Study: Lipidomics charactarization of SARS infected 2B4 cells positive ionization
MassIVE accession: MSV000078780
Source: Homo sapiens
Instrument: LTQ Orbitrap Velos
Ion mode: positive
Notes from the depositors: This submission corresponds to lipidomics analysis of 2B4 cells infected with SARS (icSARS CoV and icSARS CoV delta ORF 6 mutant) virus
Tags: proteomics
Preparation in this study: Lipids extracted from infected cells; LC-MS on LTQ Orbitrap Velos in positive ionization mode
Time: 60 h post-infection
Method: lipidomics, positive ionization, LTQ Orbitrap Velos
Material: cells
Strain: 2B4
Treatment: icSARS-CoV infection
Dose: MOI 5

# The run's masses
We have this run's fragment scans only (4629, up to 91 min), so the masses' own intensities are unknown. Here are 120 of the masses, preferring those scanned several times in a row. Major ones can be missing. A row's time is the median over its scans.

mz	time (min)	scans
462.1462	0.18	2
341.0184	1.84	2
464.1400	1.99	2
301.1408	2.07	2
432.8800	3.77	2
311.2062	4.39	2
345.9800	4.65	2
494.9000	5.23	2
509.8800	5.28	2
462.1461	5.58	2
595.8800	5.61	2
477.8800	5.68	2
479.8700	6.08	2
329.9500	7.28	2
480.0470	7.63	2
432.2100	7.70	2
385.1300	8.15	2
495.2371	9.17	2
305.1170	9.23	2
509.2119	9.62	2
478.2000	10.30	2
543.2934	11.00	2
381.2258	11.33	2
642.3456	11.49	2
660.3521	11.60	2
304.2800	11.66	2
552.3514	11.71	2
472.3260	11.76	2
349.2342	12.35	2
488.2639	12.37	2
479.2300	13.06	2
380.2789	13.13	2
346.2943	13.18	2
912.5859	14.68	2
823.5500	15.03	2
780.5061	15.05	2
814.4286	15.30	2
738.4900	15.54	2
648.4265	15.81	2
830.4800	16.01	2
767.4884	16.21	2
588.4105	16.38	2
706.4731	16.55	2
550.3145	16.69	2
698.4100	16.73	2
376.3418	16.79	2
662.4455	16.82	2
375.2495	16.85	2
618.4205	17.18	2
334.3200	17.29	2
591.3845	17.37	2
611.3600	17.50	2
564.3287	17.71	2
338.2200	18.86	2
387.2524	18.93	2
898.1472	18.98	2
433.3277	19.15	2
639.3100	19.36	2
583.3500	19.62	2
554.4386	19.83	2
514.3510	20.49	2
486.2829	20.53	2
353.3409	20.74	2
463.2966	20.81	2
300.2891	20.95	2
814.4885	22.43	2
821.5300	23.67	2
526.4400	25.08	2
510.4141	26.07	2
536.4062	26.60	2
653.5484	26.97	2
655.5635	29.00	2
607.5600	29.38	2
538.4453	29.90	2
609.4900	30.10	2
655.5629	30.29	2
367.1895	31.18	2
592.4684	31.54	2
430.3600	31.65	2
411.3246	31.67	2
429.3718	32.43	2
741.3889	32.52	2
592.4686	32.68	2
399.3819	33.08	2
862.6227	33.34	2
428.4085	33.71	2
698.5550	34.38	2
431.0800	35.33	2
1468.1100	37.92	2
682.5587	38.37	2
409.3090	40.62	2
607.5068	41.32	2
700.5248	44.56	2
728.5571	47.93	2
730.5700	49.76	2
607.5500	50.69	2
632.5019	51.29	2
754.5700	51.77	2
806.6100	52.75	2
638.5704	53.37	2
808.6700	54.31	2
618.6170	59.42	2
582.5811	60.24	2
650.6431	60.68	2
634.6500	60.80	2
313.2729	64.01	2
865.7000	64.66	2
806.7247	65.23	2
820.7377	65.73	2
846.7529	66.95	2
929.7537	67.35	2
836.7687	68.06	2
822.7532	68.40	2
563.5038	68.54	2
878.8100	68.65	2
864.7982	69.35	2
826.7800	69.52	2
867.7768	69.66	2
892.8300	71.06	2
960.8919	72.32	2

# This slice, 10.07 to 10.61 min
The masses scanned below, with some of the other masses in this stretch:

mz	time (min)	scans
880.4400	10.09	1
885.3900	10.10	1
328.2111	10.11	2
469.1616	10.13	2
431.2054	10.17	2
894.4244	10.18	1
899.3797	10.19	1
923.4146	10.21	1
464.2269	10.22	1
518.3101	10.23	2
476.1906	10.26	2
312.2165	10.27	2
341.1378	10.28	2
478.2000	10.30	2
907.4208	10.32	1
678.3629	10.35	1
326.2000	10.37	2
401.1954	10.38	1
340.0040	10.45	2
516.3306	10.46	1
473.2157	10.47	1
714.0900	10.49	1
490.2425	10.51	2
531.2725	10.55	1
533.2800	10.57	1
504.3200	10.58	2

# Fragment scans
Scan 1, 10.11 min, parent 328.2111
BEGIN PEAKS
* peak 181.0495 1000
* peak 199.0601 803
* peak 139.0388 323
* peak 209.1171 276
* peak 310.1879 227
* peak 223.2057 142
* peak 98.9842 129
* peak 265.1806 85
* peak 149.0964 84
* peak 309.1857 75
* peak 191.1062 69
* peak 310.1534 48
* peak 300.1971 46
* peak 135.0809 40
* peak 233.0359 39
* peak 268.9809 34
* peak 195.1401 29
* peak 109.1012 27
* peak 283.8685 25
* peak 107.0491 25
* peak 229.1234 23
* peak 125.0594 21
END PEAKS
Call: Ion C17H30NO5+, likely [M+NH4]+ of C17H26O5; structure open.
Peak assignments: 139.0388 C7H7O3+ | 149.0964 C10H13O+ | 199.0601 C9H11O5+ | 209.1171 C12H17O3+ | 223.2057 C15H27O+ | 265.1806 C16H25O3+

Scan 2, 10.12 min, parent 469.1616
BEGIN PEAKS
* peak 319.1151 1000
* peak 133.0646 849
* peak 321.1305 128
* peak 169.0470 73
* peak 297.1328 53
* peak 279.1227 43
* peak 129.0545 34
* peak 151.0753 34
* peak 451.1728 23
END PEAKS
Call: Ranked ion formulas (unconfirmed): C27H26NaO6+, score 0.20. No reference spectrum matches.

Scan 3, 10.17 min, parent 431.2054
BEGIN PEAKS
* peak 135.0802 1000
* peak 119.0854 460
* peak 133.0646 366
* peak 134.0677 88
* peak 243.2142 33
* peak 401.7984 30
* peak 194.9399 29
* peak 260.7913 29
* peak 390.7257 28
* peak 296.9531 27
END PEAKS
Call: Ranked ion formulas (unconfirmed): C24H31O7+, score 0.67. The first would be C24H30O7 as [M+H]+. If C24H31O7+: peaks explained: 135.0802 C9H11O+, 133.0646 C9H9O+, 119.0854 C9H11+. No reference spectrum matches.

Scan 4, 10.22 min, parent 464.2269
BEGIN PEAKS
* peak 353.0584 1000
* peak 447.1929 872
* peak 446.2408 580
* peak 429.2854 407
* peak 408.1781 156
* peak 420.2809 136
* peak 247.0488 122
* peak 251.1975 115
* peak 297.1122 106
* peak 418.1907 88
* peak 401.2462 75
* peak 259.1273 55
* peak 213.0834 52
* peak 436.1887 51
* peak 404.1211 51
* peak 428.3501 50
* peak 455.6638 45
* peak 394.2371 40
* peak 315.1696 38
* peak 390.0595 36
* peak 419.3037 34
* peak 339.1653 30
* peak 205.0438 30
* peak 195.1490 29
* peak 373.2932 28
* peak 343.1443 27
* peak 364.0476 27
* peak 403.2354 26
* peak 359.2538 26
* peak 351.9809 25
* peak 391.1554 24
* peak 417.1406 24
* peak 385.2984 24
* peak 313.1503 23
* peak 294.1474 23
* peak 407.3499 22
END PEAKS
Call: Best ion formula, uncertain: C24H34NO8+. This ion alone may not settle the call. Much of the strong signal is not assigned to this ion.

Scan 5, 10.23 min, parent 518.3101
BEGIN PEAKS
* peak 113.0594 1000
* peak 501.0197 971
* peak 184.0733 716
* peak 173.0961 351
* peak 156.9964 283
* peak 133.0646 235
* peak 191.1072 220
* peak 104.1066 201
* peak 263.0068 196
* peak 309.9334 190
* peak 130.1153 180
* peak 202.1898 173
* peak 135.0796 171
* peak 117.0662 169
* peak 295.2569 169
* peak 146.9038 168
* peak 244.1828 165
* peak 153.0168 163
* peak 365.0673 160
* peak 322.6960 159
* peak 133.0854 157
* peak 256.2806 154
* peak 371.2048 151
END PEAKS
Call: Small ions: 117.0662 C4H9N2O2+, 113.0594 C6H9O2+, 104.1066 C5H14NO+. Possible markers: 104.1066 (choline). Formula: undetermined. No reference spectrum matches.

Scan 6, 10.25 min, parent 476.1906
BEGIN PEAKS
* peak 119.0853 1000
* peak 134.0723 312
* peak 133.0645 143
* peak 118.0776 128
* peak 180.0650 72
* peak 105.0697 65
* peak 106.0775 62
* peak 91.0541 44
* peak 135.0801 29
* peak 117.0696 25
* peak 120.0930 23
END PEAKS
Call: Best ion formula, uncertain: C24H30NO9+. This scan alone may not settle the call.
Peak assignments: 91.0541 C7H7+ | 105.0697 C8H9+ | 118.0776 C9H10+• | 119.0853 C9H11+ | 133.0645 C9H9O+ | 134.0723 C9H10O+• | 180.0650 C9H10NO3+

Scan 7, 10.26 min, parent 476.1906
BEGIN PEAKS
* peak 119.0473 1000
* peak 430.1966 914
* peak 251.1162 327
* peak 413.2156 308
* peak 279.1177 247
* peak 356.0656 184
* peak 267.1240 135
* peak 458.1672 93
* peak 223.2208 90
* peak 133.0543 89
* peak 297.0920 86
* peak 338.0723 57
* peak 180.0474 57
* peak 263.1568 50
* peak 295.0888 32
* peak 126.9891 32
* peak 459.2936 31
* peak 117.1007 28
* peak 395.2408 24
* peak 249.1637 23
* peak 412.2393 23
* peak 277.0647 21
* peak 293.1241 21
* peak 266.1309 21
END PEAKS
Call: Best ion formula, uncertain: C24H30NO9+. This scan alone may not settle the call.

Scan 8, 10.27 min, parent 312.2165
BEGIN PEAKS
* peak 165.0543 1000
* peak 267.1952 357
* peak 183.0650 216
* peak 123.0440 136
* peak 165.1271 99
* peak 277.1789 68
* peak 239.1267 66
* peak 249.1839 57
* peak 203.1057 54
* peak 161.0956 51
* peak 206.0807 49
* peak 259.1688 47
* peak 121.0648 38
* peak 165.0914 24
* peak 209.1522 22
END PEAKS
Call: Ion C17H30NO4+, likely [M+NH4]+ of C17H26O4; structure open.
Peak assignments: 123.0440 C7H7O2+ | 161.0956 C11H13O+ | 165.0543 C9H9O3+ | 165.1271 C11H17O+ | 183.0650 C9H11O4+ | 239.1267 C13H19O4+ | 249.1839 C16H25O2+ | 259.1688 C17H23O2+ | 267.1952 C16H27O3+ | 277.1789 C17H25O3+

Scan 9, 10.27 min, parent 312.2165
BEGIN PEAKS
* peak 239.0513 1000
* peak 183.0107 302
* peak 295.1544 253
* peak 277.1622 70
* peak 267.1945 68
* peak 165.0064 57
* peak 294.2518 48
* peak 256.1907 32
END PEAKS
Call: Ion formula C17H30NO4+; adduct and structure open. This scan alone may not settle the call. Much of the strong signal is not assigned to this ion.

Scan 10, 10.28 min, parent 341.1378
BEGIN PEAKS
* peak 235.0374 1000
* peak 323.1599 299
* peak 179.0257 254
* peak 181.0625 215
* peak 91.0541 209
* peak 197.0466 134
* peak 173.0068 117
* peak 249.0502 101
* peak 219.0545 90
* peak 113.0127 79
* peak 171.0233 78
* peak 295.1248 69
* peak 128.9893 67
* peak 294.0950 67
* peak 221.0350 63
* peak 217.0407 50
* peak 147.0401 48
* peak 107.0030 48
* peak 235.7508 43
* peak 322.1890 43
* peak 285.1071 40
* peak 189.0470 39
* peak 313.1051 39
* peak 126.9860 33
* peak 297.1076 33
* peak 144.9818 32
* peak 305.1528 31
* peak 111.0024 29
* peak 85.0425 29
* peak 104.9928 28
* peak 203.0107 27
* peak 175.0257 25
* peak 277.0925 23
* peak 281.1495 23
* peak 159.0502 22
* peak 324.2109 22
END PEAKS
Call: Ion formula C20H21O5+; adduct and structure open. This scan alone may not settle the call. Much of the strong signal is not assigned to this ion.

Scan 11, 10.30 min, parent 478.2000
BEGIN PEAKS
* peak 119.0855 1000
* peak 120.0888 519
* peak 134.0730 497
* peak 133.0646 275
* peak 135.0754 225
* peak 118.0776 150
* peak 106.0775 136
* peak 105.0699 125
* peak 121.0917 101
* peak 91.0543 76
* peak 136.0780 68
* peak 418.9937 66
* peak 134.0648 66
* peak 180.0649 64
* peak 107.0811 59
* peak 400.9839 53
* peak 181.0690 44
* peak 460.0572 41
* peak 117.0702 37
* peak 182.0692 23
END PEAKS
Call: Small ions: 119.0855 C9H11+, 105.0699 C8H9+, 91.0543 C7H7+. Formula: undetermined. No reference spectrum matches.

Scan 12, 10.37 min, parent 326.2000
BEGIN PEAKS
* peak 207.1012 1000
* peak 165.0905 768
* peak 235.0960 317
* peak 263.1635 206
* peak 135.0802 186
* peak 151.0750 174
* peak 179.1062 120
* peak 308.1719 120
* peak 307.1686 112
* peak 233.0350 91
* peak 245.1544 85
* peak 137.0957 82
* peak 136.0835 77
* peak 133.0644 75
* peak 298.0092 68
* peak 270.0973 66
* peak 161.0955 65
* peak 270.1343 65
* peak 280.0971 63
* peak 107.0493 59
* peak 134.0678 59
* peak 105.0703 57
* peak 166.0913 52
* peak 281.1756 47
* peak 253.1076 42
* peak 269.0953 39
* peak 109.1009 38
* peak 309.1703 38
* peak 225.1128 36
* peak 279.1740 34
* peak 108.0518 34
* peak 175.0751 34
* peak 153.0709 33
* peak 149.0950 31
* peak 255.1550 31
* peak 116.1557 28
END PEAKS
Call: Small ions: 135.0802 C9H11O+, 107.0493 C7H7O+, 105.0703 C8H9+. Formula: undetermined. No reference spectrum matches.

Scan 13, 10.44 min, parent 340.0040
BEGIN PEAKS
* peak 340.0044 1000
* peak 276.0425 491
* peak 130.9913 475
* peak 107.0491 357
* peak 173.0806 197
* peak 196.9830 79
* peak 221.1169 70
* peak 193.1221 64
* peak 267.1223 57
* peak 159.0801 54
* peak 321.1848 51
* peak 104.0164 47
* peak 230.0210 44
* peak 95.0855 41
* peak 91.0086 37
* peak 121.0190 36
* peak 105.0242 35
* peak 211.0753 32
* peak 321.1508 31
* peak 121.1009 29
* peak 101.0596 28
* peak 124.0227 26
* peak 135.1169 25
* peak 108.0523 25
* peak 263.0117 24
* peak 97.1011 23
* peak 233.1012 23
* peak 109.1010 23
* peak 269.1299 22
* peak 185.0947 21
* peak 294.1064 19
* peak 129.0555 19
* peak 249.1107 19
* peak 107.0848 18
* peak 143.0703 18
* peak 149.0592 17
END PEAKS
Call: Small ions: 135.1169 C10H15+, 121.1009 C9H13+, 107.0491 C7H7O+, 101.0596 C5H9O2+, 95.0855 C7H11+. Formula: undetermined. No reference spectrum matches.

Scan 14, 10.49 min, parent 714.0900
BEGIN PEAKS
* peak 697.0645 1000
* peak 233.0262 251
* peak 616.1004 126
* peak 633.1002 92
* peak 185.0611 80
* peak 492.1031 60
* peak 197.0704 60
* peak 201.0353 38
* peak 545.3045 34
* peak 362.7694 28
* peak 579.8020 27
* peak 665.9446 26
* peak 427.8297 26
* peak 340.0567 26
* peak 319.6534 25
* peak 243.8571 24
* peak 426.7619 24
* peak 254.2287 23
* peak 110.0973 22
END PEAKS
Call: Ion C36H28NO9S3+, likely [M+NH4]+ of C36H24O9S3; structure open.
Peak assignments: 233.0262 C12H9O3S+ | 616.1004 C36H24O6S2+• | 633.1002 C36H25O7S2+ | 697.0645 C36H25O9S3+

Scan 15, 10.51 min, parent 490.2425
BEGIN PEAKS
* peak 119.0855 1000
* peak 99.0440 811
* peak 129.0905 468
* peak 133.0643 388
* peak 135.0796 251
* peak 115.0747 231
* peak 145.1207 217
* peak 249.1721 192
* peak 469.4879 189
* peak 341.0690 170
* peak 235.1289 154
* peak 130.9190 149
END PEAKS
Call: Small ions: 119.0855 C9H11+, 99.0440 C5H7O2+. Formula: undetermined. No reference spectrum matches.

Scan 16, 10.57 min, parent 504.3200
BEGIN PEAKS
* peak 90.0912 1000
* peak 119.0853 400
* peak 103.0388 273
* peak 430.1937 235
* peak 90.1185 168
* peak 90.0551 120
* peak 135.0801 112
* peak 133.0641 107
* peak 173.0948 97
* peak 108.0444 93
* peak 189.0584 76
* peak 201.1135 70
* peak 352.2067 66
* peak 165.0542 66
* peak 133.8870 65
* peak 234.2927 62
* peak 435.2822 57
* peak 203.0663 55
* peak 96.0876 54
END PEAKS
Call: Small ions: 135.0801 C9H11O+, 119.0853 C9H11+, 108.0444 C6H6NO+, 103.0388 C4H7O3+, 90.0912 C4H12NO+, 90.0551 C3H8NO2+. Formula: undetermined. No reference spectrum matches.

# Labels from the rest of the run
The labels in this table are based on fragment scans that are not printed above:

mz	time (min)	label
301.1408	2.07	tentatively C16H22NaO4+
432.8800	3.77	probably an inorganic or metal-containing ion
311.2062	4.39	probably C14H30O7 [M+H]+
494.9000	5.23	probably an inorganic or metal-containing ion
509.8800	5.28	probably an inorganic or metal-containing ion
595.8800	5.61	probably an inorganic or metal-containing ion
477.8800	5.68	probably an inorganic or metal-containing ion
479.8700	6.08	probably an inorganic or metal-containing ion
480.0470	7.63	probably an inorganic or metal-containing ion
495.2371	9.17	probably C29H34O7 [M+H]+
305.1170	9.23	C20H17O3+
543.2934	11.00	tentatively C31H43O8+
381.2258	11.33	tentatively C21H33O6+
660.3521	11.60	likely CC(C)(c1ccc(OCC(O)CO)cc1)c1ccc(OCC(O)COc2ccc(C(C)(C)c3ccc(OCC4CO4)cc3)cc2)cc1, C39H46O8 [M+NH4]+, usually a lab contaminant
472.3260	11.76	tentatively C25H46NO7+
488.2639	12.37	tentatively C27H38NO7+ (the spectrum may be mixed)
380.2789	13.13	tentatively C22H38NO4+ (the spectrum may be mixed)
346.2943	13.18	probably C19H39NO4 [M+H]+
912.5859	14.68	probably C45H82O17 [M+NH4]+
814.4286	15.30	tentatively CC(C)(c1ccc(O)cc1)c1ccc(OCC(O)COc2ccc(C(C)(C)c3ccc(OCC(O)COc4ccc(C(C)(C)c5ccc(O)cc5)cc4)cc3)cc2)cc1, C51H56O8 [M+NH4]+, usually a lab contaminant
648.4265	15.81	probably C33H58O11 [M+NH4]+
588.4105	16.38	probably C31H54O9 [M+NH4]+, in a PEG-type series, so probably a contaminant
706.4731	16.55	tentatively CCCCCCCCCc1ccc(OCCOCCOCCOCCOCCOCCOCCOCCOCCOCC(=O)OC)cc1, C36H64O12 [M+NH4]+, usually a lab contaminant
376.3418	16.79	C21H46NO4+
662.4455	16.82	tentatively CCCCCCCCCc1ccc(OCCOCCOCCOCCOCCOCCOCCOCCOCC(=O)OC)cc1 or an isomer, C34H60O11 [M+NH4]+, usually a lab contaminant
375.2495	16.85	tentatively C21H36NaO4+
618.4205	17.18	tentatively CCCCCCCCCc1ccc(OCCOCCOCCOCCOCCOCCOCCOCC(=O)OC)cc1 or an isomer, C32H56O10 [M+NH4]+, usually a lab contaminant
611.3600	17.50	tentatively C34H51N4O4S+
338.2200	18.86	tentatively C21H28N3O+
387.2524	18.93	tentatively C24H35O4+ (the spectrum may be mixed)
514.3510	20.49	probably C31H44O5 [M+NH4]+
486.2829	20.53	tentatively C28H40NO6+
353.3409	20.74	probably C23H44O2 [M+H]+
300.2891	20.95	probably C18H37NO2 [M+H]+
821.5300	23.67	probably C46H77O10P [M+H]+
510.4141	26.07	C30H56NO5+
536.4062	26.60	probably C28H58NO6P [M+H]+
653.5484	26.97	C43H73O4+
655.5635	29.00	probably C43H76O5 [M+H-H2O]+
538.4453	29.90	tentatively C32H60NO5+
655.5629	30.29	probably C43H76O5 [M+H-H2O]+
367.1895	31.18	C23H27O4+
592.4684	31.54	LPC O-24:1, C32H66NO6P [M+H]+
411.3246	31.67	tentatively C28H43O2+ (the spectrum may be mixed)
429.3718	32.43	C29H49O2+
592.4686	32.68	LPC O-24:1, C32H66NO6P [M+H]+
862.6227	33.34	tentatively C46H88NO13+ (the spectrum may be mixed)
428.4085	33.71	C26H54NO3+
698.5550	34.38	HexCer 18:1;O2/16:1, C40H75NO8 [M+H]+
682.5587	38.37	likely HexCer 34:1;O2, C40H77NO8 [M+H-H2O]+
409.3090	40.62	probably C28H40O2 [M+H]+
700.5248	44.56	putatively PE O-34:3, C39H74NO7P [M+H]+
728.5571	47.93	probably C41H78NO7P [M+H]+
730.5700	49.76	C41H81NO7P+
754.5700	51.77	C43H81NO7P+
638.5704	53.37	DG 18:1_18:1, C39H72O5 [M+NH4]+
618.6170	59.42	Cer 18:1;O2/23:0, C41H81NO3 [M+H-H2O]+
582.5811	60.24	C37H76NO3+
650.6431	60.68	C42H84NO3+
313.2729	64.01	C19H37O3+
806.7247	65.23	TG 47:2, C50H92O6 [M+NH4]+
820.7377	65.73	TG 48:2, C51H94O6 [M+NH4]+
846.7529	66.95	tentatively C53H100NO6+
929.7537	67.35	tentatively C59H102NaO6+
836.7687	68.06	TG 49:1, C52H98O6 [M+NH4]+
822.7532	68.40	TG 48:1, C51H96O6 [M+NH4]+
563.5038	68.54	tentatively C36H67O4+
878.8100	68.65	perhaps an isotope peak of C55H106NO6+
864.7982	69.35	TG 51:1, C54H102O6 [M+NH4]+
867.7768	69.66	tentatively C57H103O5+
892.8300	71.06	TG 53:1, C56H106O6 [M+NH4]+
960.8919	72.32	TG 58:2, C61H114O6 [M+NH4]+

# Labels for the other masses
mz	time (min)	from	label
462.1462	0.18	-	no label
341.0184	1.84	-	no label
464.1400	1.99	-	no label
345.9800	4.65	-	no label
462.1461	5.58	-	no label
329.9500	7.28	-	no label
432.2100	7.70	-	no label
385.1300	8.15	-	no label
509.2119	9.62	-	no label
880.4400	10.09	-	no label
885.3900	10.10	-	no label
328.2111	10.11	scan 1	probably C17H26O5 [M+NH4]+
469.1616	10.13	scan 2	no label
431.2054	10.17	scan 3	no label
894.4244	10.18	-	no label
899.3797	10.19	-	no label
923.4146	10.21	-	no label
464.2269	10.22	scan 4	tentatively C24H34NO8+ (the spectrum may be mixed)
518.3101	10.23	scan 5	no label
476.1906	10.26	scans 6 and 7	tentatively C24H30NO9+
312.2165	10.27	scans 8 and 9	probably C17H26O4 [M+NH4]+
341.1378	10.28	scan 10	probably C20H21O5+ (the spectrum may be mixed)
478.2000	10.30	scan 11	no label
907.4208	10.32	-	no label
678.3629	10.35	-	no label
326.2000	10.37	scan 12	no label
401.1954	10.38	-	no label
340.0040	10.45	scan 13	no label
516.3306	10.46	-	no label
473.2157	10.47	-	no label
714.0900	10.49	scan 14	probably C36H24O9S3 [M+NH4]+
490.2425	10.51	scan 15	no label
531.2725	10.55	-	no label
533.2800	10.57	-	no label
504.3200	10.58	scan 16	no label
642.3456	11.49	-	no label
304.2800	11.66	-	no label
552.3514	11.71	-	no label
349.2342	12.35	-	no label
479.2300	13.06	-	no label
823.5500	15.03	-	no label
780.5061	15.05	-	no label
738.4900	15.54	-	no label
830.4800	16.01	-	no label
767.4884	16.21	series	probably a PEG-type polymer or detergent, in a series with steps of C2H4O
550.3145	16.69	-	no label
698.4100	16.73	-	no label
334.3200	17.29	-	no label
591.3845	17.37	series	probably a PEG-type polymer or detergent, in a series with steps of C2H4O
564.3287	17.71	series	probably a PEG-type polymer or detergent, in a series with steps of C2H4O
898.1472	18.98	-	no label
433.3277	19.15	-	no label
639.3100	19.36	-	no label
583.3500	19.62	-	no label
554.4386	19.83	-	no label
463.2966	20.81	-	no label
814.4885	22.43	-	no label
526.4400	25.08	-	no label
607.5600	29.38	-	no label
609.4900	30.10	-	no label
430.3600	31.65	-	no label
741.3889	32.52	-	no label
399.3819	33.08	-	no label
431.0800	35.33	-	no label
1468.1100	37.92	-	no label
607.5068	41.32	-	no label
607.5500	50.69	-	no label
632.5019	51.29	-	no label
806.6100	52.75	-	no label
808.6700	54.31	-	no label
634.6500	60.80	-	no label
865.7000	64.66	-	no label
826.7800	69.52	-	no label